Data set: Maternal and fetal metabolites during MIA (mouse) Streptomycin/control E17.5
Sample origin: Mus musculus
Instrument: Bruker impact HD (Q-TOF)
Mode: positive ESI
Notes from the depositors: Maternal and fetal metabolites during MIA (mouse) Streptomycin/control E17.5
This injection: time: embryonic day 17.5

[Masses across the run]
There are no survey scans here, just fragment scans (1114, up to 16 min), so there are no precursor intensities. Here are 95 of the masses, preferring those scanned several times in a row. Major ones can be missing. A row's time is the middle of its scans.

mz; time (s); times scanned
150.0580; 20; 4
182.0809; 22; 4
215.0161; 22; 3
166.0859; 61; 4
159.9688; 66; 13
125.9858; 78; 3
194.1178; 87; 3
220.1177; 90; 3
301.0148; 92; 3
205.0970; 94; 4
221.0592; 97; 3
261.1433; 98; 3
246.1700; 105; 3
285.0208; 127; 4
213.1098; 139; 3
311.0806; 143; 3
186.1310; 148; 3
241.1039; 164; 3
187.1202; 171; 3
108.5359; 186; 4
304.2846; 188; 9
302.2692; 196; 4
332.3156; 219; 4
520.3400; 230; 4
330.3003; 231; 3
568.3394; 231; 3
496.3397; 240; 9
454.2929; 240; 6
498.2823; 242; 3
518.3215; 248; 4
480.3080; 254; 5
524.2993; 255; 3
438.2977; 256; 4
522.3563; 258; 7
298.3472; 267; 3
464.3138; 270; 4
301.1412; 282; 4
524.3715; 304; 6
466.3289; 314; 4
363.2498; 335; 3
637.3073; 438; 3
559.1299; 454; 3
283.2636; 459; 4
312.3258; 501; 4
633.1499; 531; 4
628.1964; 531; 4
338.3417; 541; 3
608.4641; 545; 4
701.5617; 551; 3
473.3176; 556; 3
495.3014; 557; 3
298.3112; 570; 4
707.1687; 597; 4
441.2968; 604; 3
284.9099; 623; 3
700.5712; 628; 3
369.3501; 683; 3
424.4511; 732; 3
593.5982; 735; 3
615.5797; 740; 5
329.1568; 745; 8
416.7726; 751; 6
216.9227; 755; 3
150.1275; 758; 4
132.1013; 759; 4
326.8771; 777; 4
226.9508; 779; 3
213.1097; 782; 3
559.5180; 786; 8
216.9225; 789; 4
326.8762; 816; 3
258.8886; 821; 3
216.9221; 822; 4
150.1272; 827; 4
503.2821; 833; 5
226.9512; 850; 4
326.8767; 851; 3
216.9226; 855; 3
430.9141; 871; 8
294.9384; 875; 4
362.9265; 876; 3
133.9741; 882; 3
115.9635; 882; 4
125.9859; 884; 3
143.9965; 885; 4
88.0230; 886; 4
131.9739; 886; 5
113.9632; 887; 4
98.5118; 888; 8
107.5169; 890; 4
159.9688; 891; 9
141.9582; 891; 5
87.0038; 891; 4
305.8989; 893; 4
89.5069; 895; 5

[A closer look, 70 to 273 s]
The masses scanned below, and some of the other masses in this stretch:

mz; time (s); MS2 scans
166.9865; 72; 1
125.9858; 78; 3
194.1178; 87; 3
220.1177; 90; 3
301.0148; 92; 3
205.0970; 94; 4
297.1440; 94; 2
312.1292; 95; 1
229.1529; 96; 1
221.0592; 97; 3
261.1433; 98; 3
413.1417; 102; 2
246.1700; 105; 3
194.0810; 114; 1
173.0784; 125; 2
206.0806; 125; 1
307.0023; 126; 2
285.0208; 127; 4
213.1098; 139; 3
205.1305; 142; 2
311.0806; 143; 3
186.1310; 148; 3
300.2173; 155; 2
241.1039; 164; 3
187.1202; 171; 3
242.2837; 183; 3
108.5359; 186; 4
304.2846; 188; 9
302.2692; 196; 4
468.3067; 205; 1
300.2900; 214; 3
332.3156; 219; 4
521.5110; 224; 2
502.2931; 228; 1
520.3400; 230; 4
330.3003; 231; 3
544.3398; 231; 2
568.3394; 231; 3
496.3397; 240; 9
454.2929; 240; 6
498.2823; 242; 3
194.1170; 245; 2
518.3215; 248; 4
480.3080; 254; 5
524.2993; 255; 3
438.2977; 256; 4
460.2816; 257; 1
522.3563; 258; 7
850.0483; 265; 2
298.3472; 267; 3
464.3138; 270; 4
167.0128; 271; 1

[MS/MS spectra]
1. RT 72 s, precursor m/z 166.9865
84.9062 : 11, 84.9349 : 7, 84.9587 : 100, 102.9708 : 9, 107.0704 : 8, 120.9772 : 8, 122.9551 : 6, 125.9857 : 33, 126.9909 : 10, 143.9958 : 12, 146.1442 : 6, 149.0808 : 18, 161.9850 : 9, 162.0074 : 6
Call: Reads as inorganic or metal-containing ion.

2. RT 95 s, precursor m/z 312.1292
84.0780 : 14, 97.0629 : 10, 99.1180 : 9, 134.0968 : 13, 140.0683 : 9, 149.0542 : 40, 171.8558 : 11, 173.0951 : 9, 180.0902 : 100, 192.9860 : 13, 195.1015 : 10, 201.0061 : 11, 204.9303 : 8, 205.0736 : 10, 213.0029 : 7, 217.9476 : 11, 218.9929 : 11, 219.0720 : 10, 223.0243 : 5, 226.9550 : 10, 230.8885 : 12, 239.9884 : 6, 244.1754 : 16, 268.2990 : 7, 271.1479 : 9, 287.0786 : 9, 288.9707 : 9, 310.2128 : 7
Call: Not annotated.

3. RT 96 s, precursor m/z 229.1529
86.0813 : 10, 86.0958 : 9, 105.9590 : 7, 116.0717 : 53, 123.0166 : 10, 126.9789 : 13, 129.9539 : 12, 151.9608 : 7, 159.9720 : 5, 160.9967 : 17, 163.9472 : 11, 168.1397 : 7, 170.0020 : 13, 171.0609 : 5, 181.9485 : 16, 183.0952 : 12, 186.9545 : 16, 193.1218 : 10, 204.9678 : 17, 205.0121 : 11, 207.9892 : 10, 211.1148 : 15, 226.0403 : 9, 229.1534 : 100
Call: Best ion formula, uncertain: C11H21N2O3+. This scan alone may not settle the call.

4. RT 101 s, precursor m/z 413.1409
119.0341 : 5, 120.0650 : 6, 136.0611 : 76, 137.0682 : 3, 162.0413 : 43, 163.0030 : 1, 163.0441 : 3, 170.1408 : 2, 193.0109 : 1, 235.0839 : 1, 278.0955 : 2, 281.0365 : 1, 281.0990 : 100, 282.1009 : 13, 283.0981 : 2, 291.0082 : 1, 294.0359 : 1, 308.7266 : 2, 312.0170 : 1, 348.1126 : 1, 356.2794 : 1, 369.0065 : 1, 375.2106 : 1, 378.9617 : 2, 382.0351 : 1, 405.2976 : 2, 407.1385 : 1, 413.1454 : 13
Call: Tentatively N6-Threonylcarbamoyladenosine, CC(O)C(NC(=O)Nc1ncnc2c1ncn2C1OC(CO)C(O)C1O)C(=O)O (C15H20N6O8, [M+H]+).
Peak formulas, by exact mass:
- 119.0341 = C4H7O4+
- 120.0650 = C4H10NO3+
- 413.1454 = precursor
Candidates for C15H20N6O8 [M+H]+, with the chance of each:
- N6-Threonylcarbamoyladenosine, CC(O)C(NC(=O)Nc1ncnc2c1ncn2C1OC(CO)C(O)C1O)C(=O)O: 0.53
- something else: 0.47

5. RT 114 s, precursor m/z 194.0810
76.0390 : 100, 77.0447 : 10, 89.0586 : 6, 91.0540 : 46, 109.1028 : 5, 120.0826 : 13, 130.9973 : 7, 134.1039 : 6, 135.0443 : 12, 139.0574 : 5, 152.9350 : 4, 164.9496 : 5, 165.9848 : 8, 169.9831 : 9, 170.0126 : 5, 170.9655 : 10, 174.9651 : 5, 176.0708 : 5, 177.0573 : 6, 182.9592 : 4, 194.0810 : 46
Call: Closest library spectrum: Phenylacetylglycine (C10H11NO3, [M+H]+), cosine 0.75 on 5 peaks; too weak to name it. Tentative formulas, best first: C10H12NO3+, score 0.92. If right, neutral C10H11NO3, [M+H]+. Assuming C10H12NO3+: assigned product ions: 176.0708 C10H10NO2+, 135.0443 C8H7O2+, 91.0540 C7H7+, 89.0586 C4H9O2+, 76.0390 C2H6NO2+.

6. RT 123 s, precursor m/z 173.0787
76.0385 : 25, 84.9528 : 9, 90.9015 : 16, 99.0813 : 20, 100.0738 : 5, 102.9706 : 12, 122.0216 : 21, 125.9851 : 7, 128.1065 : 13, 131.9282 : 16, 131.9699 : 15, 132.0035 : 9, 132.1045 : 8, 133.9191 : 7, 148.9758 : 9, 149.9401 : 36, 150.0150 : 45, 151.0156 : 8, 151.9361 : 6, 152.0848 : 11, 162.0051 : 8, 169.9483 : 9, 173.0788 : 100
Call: Best ion formula, uncertain: C6H14NaO4+. This spectrum alone may not be enough to confirm it. Much of the strong signal is not assigned to this ion.

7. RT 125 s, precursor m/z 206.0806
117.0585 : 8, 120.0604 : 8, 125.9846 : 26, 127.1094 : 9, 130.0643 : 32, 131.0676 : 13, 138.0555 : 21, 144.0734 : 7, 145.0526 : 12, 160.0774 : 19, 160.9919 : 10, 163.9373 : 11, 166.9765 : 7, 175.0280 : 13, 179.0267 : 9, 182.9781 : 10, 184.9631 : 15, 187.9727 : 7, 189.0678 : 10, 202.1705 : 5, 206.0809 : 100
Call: Composition C11H12NO3+; not identified further. This scan alone may not settle the call.

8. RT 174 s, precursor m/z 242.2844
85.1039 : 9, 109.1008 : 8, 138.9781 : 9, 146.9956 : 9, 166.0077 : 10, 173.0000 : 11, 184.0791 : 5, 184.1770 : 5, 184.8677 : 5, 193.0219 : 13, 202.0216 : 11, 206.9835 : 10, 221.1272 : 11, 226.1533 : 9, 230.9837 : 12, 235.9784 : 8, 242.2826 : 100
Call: Best ion formula, uncertain: C16H36N+.

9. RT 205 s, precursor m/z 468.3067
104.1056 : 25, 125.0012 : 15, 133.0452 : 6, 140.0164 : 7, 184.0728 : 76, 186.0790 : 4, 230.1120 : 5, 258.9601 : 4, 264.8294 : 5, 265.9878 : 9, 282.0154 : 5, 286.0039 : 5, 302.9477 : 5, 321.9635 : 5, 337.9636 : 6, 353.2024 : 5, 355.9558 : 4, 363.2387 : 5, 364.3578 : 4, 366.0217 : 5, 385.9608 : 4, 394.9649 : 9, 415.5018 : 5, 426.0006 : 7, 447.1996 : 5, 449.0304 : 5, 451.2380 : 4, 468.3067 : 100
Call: Composition C22H47NO7P+; not identified further.
Peak formulas, by exact mass:
- 125.0012 = C2H6O4P+
- 184.0728 = C5H15NO4P+
- 468.3067 = precursor

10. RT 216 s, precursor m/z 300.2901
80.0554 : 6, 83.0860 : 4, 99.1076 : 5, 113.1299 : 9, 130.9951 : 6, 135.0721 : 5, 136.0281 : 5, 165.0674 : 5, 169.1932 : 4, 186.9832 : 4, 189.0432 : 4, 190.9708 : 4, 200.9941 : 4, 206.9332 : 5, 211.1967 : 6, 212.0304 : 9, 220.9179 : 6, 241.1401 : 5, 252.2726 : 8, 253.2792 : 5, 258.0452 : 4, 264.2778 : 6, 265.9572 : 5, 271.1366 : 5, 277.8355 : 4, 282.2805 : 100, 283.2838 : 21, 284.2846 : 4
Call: Composition C18H38NO2+; not identified further.
Peak formulas, by exact mass:
- 282.2805 = C18H36NO+ loss of H2O

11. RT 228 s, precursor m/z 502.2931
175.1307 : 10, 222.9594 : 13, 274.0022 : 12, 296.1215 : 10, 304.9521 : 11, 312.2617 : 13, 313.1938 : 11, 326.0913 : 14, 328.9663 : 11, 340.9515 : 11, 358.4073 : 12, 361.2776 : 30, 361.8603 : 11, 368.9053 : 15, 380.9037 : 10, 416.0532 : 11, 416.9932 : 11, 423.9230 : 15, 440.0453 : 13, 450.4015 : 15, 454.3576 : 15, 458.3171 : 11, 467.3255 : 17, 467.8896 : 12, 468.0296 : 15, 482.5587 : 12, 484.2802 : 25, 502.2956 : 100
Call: lysophosphatidylethanolamine; LPE 20:4; C25H44NO7P; [M+H]+.
Peak formulas, by exact mass:
- 313.1938 = C17H30O3P+ loss of C8H15NO4
- 484.2802 = C25H43NO6P+ loss of H2O
- 502.2956 = precursor

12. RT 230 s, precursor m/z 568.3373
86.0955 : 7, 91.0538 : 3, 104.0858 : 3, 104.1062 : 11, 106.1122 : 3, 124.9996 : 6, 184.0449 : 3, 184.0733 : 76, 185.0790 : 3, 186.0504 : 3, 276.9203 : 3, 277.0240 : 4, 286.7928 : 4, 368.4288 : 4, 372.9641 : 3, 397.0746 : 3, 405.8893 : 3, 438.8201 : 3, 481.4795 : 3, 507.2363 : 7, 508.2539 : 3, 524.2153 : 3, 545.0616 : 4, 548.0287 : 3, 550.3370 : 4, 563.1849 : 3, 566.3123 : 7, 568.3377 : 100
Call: LPC 22:6, C30H50NO7P, [M+H]+; lysophosphatidylcholine by its class-specific fragments.
Peak formulas, by exact mass:
- 86.0955 = C5H12N+
- 104.1062 = C5H14NO+
- 124.9996 = C2H6O4P+
- 184.0733 = C5H15NO4P+
- 568.3377 = precursor

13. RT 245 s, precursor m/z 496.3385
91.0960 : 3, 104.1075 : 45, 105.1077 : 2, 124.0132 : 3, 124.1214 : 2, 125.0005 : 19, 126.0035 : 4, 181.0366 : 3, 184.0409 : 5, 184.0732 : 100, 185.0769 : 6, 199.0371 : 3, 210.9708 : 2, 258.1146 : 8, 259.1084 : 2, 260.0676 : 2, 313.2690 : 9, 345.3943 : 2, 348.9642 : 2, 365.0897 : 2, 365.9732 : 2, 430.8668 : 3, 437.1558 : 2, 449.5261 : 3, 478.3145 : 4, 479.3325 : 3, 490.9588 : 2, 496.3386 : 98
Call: Level 3: LPC 16:0 | C24H50NO7P | [M+H]+.
Peak formulas, by exact mass:
- 104.1075 = C5H14NO+
- 125.0005 = C2H6O4P+
- 184.0732 = C5H15NO4P+
- 496.3386 = precursor

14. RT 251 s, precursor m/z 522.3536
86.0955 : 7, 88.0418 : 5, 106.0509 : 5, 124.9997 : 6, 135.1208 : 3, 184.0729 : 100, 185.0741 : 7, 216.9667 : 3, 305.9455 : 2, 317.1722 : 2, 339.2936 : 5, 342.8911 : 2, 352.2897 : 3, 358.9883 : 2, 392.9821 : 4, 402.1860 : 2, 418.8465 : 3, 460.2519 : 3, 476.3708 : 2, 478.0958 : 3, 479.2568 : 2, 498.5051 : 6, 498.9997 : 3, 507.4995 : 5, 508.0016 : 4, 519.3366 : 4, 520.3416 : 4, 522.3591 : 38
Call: Composition C26H53NO7P+; not identified further. Likely class: Glycerophospholipids.
Peak formulas, by exact mass:
- 86.0955 = C5H12N+
- 106.0509 = C3H8NO3+
- 124.9997 = C2H6O4P+
- 184.0729 = C5H15NO4P+
- 522.3591 = precursor

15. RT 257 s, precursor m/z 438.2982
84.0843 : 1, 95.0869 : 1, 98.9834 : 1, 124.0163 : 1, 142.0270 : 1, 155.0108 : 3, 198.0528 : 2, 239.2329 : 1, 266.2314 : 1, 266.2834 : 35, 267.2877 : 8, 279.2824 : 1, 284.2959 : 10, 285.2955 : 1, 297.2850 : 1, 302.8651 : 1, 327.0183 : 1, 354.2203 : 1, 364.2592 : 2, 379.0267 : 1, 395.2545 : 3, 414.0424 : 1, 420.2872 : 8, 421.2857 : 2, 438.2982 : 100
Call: Tentative: LPE O-16:1 (C21H44NO6P, [M+H]+).
Peak formulas, by exact mass:
- 95.0869 = C7H11+
- 98.9834 = H4O4P+
- 124.0163 = C2H7NO3P+
- 142.0270 = C2H9NO4P+
- 155.0108 = C3H8O5P+
- 198.0528 = C5H13NO5P+
- 266.2834 = C18H36N+ loss of C3H9O6P
- 284.2959 = C18H38NO+ loss of C3H7O5P
- 364.2592 = C18H39NO4P+ loss of C3H6O2
- 420.2872 = C21H43NO5P+ loss of H2O
- 438.2982 = precursor

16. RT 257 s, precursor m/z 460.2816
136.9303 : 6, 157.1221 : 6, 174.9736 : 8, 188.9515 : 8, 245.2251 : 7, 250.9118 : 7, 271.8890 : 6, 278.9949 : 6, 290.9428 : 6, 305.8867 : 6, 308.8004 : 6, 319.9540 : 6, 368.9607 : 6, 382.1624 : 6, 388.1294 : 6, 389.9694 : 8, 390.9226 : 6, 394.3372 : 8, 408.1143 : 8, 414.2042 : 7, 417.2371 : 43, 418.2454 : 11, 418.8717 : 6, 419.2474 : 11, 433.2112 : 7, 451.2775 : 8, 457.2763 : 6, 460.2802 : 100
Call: Comes out with scan 15, and together they fit one molecule, C21H44NO6P, as [M+H]+ there and [M+Na]+ here. So this ion is probably C21H44NNaO6P+.

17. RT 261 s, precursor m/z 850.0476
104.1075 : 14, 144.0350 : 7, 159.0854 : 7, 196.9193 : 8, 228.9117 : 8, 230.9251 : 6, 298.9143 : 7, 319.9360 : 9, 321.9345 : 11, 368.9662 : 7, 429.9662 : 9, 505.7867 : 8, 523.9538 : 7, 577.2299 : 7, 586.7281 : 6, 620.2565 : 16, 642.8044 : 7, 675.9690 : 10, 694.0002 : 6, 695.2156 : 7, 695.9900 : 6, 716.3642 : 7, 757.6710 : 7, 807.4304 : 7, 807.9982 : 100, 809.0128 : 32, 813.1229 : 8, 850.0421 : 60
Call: Mass differences fit C3H6 to 807.9982.

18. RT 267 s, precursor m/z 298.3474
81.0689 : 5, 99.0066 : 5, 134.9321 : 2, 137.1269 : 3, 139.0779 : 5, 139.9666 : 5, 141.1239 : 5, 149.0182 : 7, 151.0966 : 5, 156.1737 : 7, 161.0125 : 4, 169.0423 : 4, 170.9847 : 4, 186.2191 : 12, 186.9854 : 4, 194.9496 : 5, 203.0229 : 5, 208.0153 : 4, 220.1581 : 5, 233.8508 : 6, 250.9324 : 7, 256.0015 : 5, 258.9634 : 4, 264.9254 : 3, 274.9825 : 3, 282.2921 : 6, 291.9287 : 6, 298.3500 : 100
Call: Best ion formula, uncertain: C20H44N+.

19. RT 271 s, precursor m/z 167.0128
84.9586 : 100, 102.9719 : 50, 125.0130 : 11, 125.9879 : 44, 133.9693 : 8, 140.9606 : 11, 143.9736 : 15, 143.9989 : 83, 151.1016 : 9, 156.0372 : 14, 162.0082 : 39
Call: Reads as inorganic or metal-containing ion.

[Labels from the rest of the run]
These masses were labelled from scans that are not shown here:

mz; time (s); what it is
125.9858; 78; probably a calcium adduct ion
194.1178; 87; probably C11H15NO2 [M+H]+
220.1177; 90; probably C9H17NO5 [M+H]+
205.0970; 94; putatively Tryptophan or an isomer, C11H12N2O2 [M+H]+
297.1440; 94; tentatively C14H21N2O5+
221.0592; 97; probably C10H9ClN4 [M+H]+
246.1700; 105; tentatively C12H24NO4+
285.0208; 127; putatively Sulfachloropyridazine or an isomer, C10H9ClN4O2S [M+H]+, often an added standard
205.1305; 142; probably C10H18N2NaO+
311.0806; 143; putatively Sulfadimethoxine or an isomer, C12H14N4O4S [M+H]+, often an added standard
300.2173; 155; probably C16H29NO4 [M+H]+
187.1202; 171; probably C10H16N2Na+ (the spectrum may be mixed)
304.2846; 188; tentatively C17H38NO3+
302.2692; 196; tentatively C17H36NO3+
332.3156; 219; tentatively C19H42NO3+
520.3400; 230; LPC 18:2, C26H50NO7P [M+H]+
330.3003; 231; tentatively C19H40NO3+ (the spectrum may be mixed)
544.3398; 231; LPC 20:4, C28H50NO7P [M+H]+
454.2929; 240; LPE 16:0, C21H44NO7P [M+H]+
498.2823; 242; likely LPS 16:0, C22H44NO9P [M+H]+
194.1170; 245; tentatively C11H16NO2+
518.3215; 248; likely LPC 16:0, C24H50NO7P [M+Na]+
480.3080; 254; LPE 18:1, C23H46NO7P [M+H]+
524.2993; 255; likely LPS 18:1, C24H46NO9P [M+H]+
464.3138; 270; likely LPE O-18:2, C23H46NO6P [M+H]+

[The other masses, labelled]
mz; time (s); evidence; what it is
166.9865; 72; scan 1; probably an inorganic or metal-containing ion
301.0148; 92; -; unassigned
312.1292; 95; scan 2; unassigned
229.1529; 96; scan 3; tentatively C11H21N2O3+
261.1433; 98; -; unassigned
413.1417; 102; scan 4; tentatively N6-Threonylcarbamoyladenosine, C15H20N6O8 [M+H]+
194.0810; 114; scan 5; unassigned
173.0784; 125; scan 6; tentatively C6H14NaO4+ (the spectrum may be mixed)
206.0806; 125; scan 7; probably C11H12NO3+
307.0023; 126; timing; probably [M+Na]+ of the molecule that gives 285.0208 (putatively Sulfachloropyridazine or an isomer), often an added standard
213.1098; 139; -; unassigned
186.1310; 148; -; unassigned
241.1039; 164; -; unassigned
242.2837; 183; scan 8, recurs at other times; tentatively C16H36N+ (perhaps background, or a peak's tail)
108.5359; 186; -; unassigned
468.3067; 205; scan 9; C22H47NO7P+
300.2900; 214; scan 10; C18H38NO2+
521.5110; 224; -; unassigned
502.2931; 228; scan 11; LPE 20:4, C25H44NO7P [M+H]+
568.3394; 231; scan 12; LPC 22:6, C30H50NO7P [M+H]+
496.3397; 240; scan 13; LPC 16:0, C24H50NO7P [M+H]+
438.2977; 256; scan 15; tentatively LPE O-16:1 or an isomer, C21H44NO6P [M+H]+
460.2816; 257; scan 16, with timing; probably [M+Na]+ of the molecule that gives 438.2977 (tentatively LPE O-16:1 or an isomer)
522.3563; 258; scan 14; C26H53NO7P+
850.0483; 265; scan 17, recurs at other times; unassigned (perhaps background, or a peak's tail)
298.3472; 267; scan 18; tentatively C20H44N+
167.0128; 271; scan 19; probably an inorganic or metal-containing ion

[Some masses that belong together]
- At 127 s, 2 masses probably come from one molecule, putatively Sulfachloropyridazine or an isomer (C10H9ClN4O2S), often an added standard: 285.0208 [M+H]+ and 307.0023 [M+Na]+.
- At 256 s, 2 masses probably come from one molecule, tentatively LPE O-16:1 or an isomer (C21H44NO6P): 438.2977 [M+H]+ and 460.2816 [M+Na]+.